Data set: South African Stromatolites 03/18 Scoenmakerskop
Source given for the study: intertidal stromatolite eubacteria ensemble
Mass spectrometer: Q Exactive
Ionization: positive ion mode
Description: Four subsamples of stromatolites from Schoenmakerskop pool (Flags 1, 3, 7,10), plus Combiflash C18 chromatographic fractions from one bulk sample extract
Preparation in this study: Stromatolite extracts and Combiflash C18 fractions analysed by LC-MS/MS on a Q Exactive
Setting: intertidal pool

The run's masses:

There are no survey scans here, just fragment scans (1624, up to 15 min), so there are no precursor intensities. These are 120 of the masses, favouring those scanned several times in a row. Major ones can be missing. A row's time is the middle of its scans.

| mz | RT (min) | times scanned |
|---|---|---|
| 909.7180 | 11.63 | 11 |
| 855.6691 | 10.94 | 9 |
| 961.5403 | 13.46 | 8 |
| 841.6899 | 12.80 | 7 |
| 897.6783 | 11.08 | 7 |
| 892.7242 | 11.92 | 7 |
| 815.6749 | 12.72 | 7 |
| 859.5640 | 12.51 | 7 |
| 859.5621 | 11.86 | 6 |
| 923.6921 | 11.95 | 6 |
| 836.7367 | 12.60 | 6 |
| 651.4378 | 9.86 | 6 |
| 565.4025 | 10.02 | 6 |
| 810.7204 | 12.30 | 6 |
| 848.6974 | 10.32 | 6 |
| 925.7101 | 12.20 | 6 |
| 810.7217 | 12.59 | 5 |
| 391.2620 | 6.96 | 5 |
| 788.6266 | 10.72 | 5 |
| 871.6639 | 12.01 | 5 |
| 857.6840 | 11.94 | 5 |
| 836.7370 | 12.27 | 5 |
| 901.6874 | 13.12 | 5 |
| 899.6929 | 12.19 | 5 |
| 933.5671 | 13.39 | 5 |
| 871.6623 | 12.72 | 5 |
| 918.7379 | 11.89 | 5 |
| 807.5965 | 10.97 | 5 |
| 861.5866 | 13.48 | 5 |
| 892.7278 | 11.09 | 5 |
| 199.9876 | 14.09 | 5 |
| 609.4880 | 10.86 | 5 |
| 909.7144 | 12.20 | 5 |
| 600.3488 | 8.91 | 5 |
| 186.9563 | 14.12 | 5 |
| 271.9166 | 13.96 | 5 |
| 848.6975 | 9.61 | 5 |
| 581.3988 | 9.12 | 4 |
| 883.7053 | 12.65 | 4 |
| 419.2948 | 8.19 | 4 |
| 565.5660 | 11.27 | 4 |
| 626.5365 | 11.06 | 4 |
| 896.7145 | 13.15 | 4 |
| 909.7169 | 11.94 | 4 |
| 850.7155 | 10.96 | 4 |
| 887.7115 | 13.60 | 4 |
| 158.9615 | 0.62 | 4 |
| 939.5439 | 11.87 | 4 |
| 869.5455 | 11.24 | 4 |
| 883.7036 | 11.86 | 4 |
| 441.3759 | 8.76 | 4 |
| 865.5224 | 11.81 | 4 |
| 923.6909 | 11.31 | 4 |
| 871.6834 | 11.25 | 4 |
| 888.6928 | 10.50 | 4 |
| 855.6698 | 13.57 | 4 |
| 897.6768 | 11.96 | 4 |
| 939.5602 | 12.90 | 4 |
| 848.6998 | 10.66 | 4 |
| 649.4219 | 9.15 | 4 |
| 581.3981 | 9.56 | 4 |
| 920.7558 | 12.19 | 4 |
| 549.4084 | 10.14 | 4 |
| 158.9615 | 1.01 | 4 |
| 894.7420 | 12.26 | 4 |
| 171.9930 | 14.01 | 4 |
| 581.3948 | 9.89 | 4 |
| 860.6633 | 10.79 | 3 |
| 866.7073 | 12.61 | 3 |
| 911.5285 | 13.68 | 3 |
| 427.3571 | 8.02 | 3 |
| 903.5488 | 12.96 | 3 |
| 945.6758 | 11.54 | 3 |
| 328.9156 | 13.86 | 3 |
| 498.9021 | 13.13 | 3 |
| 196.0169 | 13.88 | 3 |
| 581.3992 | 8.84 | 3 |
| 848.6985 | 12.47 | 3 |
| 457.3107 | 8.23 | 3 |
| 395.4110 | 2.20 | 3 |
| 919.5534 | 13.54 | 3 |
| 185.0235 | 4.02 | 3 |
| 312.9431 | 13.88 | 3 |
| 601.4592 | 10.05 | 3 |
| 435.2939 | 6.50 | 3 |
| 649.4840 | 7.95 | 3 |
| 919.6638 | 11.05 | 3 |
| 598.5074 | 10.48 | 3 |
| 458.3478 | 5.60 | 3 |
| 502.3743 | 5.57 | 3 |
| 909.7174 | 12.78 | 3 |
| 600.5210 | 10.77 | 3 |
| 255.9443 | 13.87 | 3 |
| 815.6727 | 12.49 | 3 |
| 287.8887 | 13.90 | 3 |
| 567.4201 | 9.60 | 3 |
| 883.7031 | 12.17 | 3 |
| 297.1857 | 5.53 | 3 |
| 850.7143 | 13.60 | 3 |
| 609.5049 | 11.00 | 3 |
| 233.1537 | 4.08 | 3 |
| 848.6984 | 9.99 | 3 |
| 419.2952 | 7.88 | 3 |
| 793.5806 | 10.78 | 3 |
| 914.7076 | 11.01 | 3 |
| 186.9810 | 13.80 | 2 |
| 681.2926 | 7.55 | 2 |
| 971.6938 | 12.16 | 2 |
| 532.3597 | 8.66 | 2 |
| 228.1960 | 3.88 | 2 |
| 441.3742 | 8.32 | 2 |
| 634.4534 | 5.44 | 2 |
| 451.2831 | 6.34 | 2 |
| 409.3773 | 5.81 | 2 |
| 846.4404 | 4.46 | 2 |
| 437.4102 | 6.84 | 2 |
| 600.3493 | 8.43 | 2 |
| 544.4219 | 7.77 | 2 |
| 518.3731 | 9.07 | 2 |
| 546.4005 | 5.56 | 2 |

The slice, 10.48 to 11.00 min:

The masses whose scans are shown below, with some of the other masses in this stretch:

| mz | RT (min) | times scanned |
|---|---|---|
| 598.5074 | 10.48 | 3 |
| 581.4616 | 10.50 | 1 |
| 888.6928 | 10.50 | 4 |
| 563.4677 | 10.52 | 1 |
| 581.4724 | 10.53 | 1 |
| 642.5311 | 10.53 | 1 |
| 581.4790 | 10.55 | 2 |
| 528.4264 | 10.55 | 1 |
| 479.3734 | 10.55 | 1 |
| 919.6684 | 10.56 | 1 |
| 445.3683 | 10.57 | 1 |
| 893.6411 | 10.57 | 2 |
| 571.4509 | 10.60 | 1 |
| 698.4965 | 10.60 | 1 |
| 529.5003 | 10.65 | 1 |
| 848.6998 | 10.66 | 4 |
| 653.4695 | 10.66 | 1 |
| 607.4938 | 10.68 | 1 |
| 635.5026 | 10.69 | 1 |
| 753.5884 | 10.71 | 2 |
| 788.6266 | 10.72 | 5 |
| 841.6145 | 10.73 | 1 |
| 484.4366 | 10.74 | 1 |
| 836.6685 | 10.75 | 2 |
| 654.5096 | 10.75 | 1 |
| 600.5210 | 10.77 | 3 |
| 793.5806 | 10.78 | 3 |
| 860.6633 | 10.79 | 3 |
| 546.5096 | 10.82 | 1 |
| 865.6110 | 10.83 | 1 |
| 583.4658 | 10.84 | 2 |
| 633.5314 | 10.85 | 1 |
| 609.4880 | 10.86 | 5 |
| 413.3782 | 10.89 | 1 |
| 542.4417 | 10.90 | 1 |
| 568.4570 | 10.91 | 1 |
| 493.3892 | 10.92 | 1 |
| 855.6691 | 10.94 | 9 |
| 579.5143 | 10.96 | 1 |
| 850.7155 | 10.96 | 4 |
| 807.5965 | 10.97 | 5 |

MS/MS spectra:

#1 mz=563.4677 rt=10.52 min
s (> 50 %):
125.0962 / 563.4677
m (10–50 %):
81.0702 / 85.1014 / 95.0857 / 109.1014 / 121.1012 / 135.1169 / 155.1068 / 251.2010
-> Ion formula C35H63O5+; adduct and structure open. (p = 0.91).
Fragment ions: 563.4677: C35H63O5+ (precursor); 251.2010: C16H27O2+; 155.1068: C9H15O2+; 135.1169: C10H15+; 125.0962: C8H13O+; 121.1012: C9H13+; 109.1014: C8H13+; 95.0857: C7H11+; 85.1014: C6H13+; 81.0702: C6H9+

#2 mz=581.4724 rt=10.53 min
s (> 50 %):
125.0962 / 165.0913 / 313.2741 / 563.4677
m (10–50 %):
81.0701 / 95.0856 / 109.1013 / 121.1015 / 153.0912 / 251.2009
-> By mass alone: 125.0962 C8H13O+, 121.1015 C9H13+, 109.1013 C8H13+, 95.0856 C7H11+, 81.0701 C6H9+. No confident formula. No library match.

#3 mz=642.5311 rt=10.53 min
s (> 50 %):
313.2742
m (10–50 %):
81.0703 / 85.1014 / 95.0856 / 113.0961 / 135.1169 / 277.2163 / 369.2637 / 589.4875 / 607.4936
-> Ion formula probably C37H72NO7+.
Fragment ions: 607.4936: C37H67O6+; 369.2637: C21H37O5+; 313.2742: C19H37O3+; 277.2163: C18H29O2+; 135.1169: C10H15+; 113.0961: C7H13O+; 95.0856: C7H11+; 85.1014: C6H13+; 81.0703: C6H9+

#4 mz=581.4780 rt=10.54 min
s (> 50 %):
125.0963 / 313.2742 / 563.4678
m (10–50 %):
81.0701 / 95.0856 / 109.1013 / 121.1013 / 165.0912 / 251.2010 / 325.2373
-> Ion formula probably C35H65O6+. (p = 0.77). Likely class: Glycerolipids.
Fragment ions: 563.4678: C35H63O5+; 325.2373: C19H33O4+; 313.2742: C19H37O3+; 251.2010: C16H27O2+; 165.0912: C10H13O2+; 125.0963: C8H13O+; 121.1013: C9H13+; 109.1013: C8H13+; 95.0856: C7H11+; 81.0701: C6H9+

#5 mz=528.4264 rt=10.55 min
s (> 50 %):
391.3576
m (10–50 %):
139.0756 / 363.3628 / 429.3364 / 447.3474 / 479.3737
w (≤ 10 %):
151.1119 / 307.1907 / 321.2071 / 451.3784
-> Ion formula probably C30H58NO6+. (p = 0.81).
Fragment ions: 479.3737: C29H51O5+; 451.3784: C28H51O4+; 447.3474: C28H47O4+; 429.3364: C28H45O3+; 391.3576: C26H47O2+; 363.3628: C25H47O+; 151.1119: C10H15O+; 139.0756: C8H11O2+

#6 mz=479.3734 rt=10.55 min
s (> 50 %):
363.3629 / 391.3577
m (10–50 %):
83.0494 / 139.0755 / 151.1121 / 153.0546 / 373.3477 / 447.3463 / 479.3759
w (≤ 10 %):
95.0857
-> Ion formula C29H51O5+; adduct and structure open. (p = 0.90).
Fragment ions: 479.3759: C29H51O5+ (precursor); 447.3463: C28H47O4+; 391.3577: C26H47O2+; 373.3477: C26H45O+; 363.3629: C25H47O+; 153.0546: C8H9O3+; 151.1121: C10H15O+; 139.0755: C8H11O2+; 95.0857: C7H11+; 83.0494: C5H7O+

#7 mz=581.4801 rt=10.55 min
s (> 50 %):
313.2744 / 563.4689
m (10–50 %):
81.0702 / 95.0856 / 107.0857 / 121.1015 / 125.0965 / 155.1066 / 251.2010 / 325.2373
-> Ion formula probably C35H65O6+.
Fragment ions: 563.4689: C35H63O5+; 325.2373: C19H33O4+; 313.2744: C19H37O3+; 251.2010: C16H27O2+; 155.1066: C9H15O2+; 125.0965: C8H13O+; 121.1015: C9H13+; 107.0857: C8H11+; 95.0856: C7H11+; 81.0702: C6H9+

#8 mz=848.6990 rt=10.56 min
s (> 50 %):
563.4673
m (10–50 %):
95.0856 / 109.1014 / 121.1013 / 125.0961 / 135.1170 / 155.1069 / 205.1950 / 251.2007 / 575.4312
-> Ion formula probably C51H94NO8+.
Fragment ions: 575.4312: C35H59O6+; 563.4673: C35H63O5+; 251.2007: C16H27O2+; 205.1950: C15H25+; 155.1069: C9H15O2+; 135.1170: C10H15+; 125.0961: C8H13O+; 121.1013: C9H13+; 109.1014: C8H13+; 95.0856: C7H11+

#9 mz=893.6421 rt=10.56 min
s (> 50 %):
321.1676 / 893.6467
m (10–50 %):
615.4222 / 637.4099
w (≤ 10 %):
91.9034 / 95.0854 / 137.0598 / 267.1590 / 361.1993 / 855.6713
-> By mass alone: 95.0854 C7H11+. No confident formula. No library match.

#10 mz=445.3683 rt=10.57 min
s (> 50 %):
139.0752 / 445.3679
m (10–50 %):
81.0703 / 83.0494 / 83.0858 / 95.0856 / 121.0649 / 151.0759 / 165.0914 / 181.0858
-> Ion formula C29H49O3+; adduct and structure open. (p = 0.99).
Fragment ions: 445.3679: C29H49O3+ (precursor); 181.0858: C10H13O3+; 165.0914: C10H13O2+; 151.0759: C9H11O2+; 139.0752: C8H11O2+; 121.0649: C8H9O+; 95.0856: C7H11+; 83.0858: C6H11+; 83.0494: C5H7O+; 81.0703: C6H9+

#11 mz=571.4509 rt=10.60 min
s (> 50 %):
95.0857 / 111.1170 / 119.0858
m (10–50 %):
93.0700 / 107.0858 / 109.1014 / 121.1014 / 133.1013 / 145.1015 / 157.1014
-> Ion formula probably C40H59O2+. (p = 0.81). Likely class: Prenol lipids.
Fragment ions: 157.1014: C12H13+; 145.1015: C11H13+; 133.1013: C10H13+; 121.1014: C9H13+; 119.0858: C9H11+; 111.1170: C8H15+; 109.1014: C8H13+; 107.0858: C8H11+; 95.0857: C7H11+; 93.0700: C7H9+

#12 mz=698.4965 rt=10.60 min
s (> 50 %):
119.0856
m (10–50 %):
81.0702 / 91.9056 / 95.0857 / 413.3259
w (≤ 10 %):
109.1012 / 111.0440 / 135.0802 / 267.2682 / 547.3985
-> Ion formula probably C42H68NO7+. This scan alone may not settle the call. (p = 0.73).
Fragment ions: 547.3985: C33H55O6+; 413.3259: C24H45O5+; 267.2682: C18H35O+; 135.0802: C9H11O+; 119.0856: C9H11+; 111.0440: C6H7O2+; 109.1012: C8H13+; 95.0857: C7H11+; 81.0702: C6H9+
Possible structures for C42H64O7 [M+NH4]+ (probability): CCCCCCCCCCCCCCCCCC(=O)OCC(O)C1OC(c2ccc(C)c(C)c2)OC2COC(c3ccc(C)c(C)c3)OC21: 35%; other: 65%

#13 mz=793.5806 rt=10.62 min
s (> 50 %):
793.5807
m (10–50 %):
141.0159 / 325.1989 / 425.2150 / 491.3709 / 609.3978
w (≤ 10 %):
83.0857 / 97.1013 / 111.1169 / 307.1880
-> By mass alone: 111.1169 C8H15+, 97.1013 C7H13+, 83.0857 C6H11+. No confident formula. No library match.

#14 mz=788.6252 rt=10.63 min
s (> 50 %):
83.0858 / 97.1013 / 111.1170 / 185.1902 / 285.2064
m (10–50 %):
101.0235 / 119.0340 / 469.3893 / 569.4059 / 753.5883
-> Mass differences fit H2O + NH3 to 753.5883. By mass alone: 119.0340 C4H7O4+, 111.1170 C8H15+, 101.0235 C4H5O3+, 97.1013 C7H13+, 83.0858 C6H11+. No confident formula. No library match.

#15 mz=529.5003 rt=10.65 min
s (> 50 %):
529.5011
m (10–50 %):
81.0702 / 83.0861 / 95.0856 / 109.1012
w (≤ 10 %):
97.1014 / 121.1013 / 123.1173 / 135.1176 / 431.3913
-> Ion formula C36H65O2+; adduct and structure open. (p = 0.94).
Fragment ions: 529.5011: C36H65O2+ (precursor); 135.1176: C10H15+; 123.1173: C9H15+; 121.1013: C9H13+; 109.1012: C8H13+; 97.1014: C7H13+; 95.0856: C7H11+; 83.0861: C6H11+; 81.0702: C6H9+

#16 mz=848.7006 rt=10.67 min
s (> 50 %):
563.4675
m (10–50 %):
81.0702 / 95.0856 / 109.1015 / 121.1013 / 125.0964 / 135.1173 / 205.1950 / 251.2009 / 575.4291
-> Ion formula probably C51H94NO8+.
Fragment ions: 575.4291: C35H59O6+; 563.4675: C35H63O5+; 251.2009: C16H27O2+; 205.1950: C15H25+; 135.1173: C10H15+; 125.0964: C8H13O+; 121.1013: C9H13+; 109.1015: C8H13+; 95.0856: C7H11+; 81.0702: C6H9+

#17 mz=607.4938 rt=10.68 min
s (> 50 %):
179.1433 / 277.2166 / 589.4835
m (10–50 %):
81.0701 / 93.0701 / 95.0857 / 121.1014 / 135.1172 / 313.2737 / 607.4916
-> Ion formula probably C37H67O6+.
Fragment ions: 607.4916: C37H67O6+ (precursor); 589.4835: C37H65O5+; 313.2737: C19H37O3+; 277.2166: C18H29O2+; 179.1433: C12H19O+; 135.1172: C10H15+; 121.1014: C9H13+; 95.0857: C7H11+; 93.0701: C7H9+; 81.0701: C6H9+

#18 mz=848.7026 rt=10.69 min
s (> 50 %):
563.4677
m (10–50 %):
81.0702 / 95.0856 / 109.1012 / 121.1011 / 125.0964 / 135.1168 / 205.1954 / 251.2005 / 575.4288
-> Ion formula probably C51H94NO8+.
Fragment ions: 563.4677: C35H63O5+; 251.2005: C16H27O2+; 205.1954: C15H25+; 135.1168: C10H15+; 125.0964: C8H13O+; 121.1011: C9H13+; 109.1012: C8H13+; 95.0856: C7H11+; 81.0702: C6H9+

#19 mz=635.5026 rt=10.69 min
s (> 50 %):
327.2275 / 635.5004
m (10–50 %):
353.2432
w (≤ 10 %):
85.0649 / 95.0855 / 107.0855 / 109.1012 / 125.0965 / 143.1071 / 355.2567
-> Ion formula probably C40H68NaO4+.

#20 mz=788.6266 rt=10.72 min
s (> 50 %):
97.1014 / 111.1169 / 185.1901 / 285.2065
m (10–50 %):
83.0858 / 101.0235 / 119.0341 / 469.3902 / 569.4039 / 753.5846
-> By mass alone: 119.0341 C4H7O4+, 111.1169 C8H15+, 101.0235 C4H5O3+, 97.1014 C7H13+, 83.0858 C6H11+. No confident formula. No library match.

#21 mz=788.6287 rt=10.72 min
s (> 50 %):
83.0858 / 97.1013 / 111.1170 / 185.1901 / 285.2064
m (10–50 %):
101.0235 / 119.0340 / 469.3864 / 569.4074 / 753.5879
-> By mass alone: 119.0340 C4H7O4+, 111.1170 C8H15+, 101.0235 C4H5O3+, 97.1013 C7H13+, 83.0858 C6H11+. No confident formula. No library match.

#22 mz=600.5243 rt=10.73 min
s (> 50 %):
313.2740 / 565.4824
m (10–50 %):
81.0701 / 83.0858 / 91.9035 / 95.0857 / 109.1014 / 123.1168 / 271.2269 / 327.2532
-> By mass alone: 123.1168 C9H15+, 109.1014 C8H13+, 95.0857 C7H11+, 83.0858 C6H11+, 81.0701 C6H9+. No confident formula. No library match.

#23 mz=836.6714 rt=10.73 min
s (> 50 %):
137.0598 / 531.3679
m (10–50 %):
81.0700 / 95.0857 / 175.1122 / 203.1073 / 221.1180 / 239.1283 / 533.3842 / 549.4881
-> By mass alone: 95.0857 C7H11+, 81.0700 C6H9+. No confident formula. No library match.

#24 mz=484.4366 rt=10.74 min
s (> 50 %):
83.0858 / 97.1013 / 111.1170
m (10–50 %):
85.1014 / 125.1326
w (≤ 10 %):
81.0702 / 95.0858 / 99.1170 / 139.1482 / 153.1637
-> Ion formula probably C29H58NO4+. (p = 0.50).
Fragment ions: 139.1482: C10H19+; 125.1326: C9H17+; 111.1170: C8H15+; 97.1013: C7H13+; 85.1014: C6H13+; 83.0858: C6H11+; 81.0702: C6H9+

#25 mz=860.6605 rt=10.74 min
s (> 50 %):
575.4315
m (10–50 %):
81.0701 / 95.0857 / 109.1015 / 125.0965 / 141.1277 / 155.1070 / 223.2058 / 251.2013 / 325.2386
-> By mass alone: 155.1070 C9H15O2+, 141.1277 C9H17O+, 125.0965 C8H13O+, 109.1015 C8H13+, 95.0857 C7H11+, 81.0701 C6H9+. No confident formula. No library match.

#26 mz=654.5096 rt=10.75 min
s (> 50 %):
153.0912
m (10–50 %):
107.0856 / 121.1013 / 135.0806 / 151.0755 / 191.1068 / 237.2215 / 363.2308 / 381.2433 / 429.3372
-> Ion formula probably C41H68NO5+.
Fragment ions: 429.3372: C28H45O3+; 381.2433: C25H33O3+; 237.2215: C16H29O+; 191.1068: C12H15O2+; 153.0912: C9H13O2+; 151.0755: C9H11O2+; 135.0806: C9H11O+; 121.1013: C9H13+; 107.0856: C8H11+

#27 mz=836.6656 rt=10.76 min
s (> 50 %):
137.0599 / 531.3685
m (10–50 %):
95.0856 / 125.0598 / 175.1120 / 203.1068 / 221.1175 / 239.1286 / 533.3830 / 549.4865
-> By mass alone: 125.0598 C7H9O2+, 95.0856 C7H11+. No confident formula. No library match.

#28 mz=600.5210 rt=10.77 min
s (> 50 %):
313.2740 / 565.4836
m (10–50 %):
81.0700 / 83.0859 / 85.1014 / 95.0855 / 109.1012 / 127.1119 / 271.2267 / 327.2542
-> Ion formula probably C35H70NO6+.
Fragment ions: 565.4836: C35H65O5+; 327.2542: C19H35O4+; 313.2740: C19H37O3+; 271.2267: C16H31O3+; 127.1119: C8H15O+; 109.1012: C8H13+; 95.0855: C7H11+; 85.1014: C6H13+; 83.0859: C6H11+; 81.0700: C6H9+

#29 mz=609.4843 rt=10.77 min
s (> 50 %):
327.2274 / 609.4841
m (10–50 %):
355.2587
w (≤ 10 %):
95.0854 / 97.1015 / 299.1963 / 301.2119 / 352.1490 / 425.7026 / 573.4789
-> Candidate ion formulas, none certain: C35H65N2O6+, score 0.63. Assuming C35H65N2O6+: assigned ions: 355.2587 C19H35N2O4+, 327.2274 C17H31N2O4+. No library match.

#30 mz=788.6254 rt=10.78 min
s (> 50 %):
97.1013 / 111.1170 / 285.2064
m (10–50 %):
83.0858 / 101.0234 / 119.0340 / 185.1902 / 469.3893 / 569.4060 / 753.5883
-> Mass differences fit H2O + NH3 to 753.5883. By mass alone: 119.0340 C4H7O4+, 111.1170 C8H15+, 101.0234 C4H5O3+, 97.1013 C7H13+, 83.0858 C6H11+. No confident formula. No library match.

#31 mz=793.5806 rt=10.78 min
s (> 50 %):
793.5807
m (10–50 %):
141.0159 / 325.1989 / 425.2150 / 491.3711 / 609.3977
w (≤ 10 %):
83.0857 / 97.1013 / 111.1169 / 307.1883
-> By mass alone: 111.1169 C8H15+, 97.1013 C7H13+, 83.0857 C6H11+. No confident formula. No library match.

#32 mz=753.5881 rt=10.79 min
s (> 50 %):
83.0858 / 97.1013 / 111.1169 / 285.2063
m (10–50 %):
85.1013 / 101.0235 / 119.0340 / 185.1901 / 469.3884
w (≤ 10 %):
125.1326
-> Candidate ion formulas, none certain: C44H81O9+, score 0.84. Top candidate: [M+H]+ of C44H80O9. Assuming C44H81O9+: fragments: 469.3884 C28H53O5+, 285.2063 C16H29O4+, 185.1901 C12H25O+, 125.1326 C9H17+, 119.0340 C4H7O4+, 111.1169 C8H15+, 101.0235 C4H5O3+, 97.1013 C7H13+, 85.1013 C6H13+, 83.0858 C6H11+. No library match.

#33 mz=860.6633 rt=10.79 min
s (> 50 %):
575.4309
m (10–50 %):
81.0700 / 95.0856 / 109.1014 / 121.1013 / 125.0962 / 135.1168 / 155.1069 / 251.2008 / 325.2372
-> By mass alone: 155.1069 C9H15O2+, 135.1168 C10H15+, 125.0962 C8H13O+, 121.1013 C9H13+, 109.1014 C8H13+, 95.0856 C7H11+, 81.0700 C6H9+. No confident formula. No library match.

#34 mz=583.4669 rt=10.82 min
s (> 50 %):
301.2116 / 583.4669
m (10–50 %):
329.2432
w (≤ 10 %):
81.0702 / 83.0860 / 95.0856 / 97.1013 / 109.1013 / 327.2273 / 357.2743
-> By mass alone: 109.1013 C8H13+, 97.1013 C7H13+, 95.0856 C7H11+, 83.0860 C6H11+, 81.0702 C6H9+. Candidate ion formulas, none certain: C33H63N2O6+, score 0.09. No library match.

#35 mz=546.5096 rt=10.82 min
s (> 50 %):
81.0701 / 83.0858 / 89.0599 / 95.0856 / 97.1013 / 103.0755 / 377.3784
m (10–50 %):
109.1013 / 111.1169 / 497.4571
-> Candidate ion formulas, none certain: C32H68NO5+, score 0.61. Top candidate: [M+NH4]+ of C32H64O5. Assuming C32H68NO5+: fragment formulas: 497.4571 C31H61O4+, 111.1169 C8H15+, 109.1013 C8H13+, 103.0755 C5H11O2+, 97.1013 C7H13+, 95.0856 C7H11+, 83.0858 C6H11+, 81.0701 C6H9+. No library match.

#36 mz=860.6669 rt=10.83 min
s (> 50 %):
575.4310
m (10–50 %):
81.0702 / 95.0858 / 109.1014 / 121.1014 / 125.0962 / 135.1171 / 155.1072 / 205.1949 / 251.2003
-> Ion formula probably C44H94NO14+. The call may need more than this one scan. (p = 0.53).
Fragment ions: 251.2003: C16H27O2+; 205.1949: C15H25+; 155.1072: C9H15O2+; 135.1171: C10H15+; 125.0962: C8H13O+; 121.1014: C9H13+; 109.1014: C8H13+; 95.0858: C7H11+; 81.0702: C6H9+

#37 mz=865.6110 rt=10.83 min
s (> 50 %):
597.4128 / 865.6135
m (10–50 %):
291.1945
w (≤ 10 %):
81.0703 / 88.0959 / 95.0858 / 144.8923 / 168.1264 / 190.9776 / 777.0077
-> By mass alone: 95.0858 C7H11+, 81.0703 C6H9+. No confident formula. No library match.

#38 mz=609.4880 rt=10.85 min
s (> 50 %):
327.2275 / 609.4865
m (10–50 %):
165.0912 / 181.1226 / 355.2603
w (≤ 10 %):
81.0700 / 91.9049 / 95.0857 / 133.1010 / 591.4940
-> Ion formula probably C40H65O4+. This scan alone may not settle the call.

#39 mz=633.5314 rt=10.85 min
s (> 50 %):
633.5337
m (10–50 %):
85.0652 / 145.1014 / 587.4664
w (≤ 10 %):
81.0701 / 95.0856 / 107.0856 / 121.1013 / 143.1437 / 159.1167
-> By mass alone: 159.1167 C12H15+, 145.1014 C11H13+, 143.1437 C9H19O+, 121.1013 C9H13+, 107.0856 C8H11+, 95.0856 C7H11+, 85.0652 C5H9O+, 81.0701 C6H9+. No confident formula. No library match.

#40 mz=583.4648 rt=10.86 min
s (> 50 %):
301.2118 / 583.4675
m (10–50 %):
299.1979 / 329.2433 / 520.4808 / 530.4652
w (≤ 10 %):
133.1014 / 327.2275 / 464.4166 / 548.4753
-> By mass alone: 133.1014 C10H13+. No confident formula. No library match.

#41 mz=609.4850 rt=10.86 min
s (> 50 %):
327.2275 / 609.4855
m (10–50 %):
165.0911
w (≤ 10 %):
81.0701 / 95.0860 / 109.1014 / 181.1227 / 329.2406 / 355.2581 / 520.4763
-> By mass alone: 109.1014 C8H13+, 81.0701 C6H9+. No confident formula. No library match.

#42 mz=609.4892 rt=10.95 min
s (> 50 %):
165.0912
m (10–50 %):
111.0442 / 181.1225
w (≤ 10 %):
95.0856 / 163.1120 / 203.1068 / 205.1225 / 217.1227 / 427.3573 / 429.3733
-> Ion formula probably C40H65O4+. (p = 0.81).
Fragment ions: 429.3733: C29H49O2+; 217.1227: C14H17O2+; 203.1068: C13H15O2+; 181.1225: C11H17O2+; 165.0912: C10H13O2+; 163.1120: C11H15O+; 111.0442: C6H7O2+

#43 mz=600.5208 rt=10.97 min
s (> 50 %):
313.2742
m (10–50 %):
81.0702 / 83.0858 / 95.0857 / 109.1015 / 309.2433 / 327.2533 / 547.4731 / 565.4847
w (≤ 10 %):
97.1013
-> Ion formula probably C35H70NO6+.
Fragment ions: 565.4847: C35H65O5+; 547.4731: C35H63O4+; 327.2533: C19H35O4+; 313.2742: C19H37O3+; 309.2433: C19H33O3+; 109.1015: C8H13+; 97.1013: C7H13+; 95.0857: C7H11+; 83.0858: C6H11+; 81.0702: C6H9+

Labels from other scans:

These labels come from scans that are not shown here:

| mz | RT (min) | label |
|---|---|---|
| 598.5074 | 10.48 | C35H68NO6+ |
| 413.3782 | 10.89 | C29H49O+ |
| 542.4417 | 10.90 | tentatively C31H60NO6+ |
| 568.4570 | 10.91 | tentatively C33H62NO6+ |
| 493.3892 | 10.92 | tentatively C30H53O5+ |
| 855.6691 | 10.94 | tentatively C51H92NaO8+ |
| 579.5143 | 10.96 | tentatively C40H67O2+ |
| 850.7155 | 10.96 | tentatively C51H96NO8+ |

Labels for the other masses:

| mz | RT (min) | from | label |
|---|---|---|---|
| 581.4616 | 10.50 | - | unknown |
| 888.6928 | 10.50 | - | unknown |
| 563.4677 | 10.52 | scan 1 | C35H63O5+ |
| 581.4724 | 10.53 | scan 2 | unknown |
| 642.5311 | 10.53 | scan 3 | tentatively C37H72NO7+ |
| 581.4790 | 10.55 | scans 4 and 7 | tentatively C35H65O6+ |
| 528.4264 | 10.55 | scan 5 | tentatively C30H58NO6+ |
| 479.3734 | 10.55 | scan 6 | C29H51O5+ |
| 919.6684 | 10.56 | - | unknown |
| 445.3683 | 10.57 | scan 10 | C29H49O3+ |
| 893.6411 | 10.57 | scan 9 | unknown |
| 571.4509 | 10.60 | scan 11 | tentatively C40H59O2+ |
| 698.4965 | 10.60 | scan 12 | tentatively C42H68NO7+ |
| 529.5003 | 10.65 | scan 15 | C36H65O2+ |
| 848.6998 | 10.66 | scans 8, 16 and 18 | tentatively C51H94NO8+ |
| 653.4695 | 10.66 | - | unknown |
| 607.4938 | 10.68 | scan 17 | tentatively C37H67O6+ |
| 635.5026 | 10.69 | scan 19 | tentatively C40H68NaO4+ |
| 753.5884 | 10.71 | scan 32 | unknown |
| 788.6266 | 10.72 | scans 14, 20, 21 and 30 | unknown |
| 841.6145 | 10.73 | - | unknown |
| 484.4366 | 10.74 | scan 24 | tentatively C29H58NO4+ |
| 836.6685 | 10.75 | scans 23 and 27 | unknown |
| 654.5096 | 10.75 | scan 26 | tentatively C41H68NO5+ |
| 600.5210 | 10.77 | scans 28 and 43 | tentatively C35H70NO6+ |
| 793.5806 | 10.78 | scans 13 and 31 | unknown |
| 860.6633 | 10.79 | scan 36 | tentatively C44H94NO14+ |
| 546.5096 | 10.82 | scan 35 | unknown |
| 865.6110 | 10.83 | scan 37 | unknown |
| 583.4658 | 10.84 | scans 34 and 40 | unknown |
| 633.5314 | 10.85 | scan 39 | unknown |
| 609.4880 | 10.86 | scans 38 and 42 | tentatively C40H65O4+ |
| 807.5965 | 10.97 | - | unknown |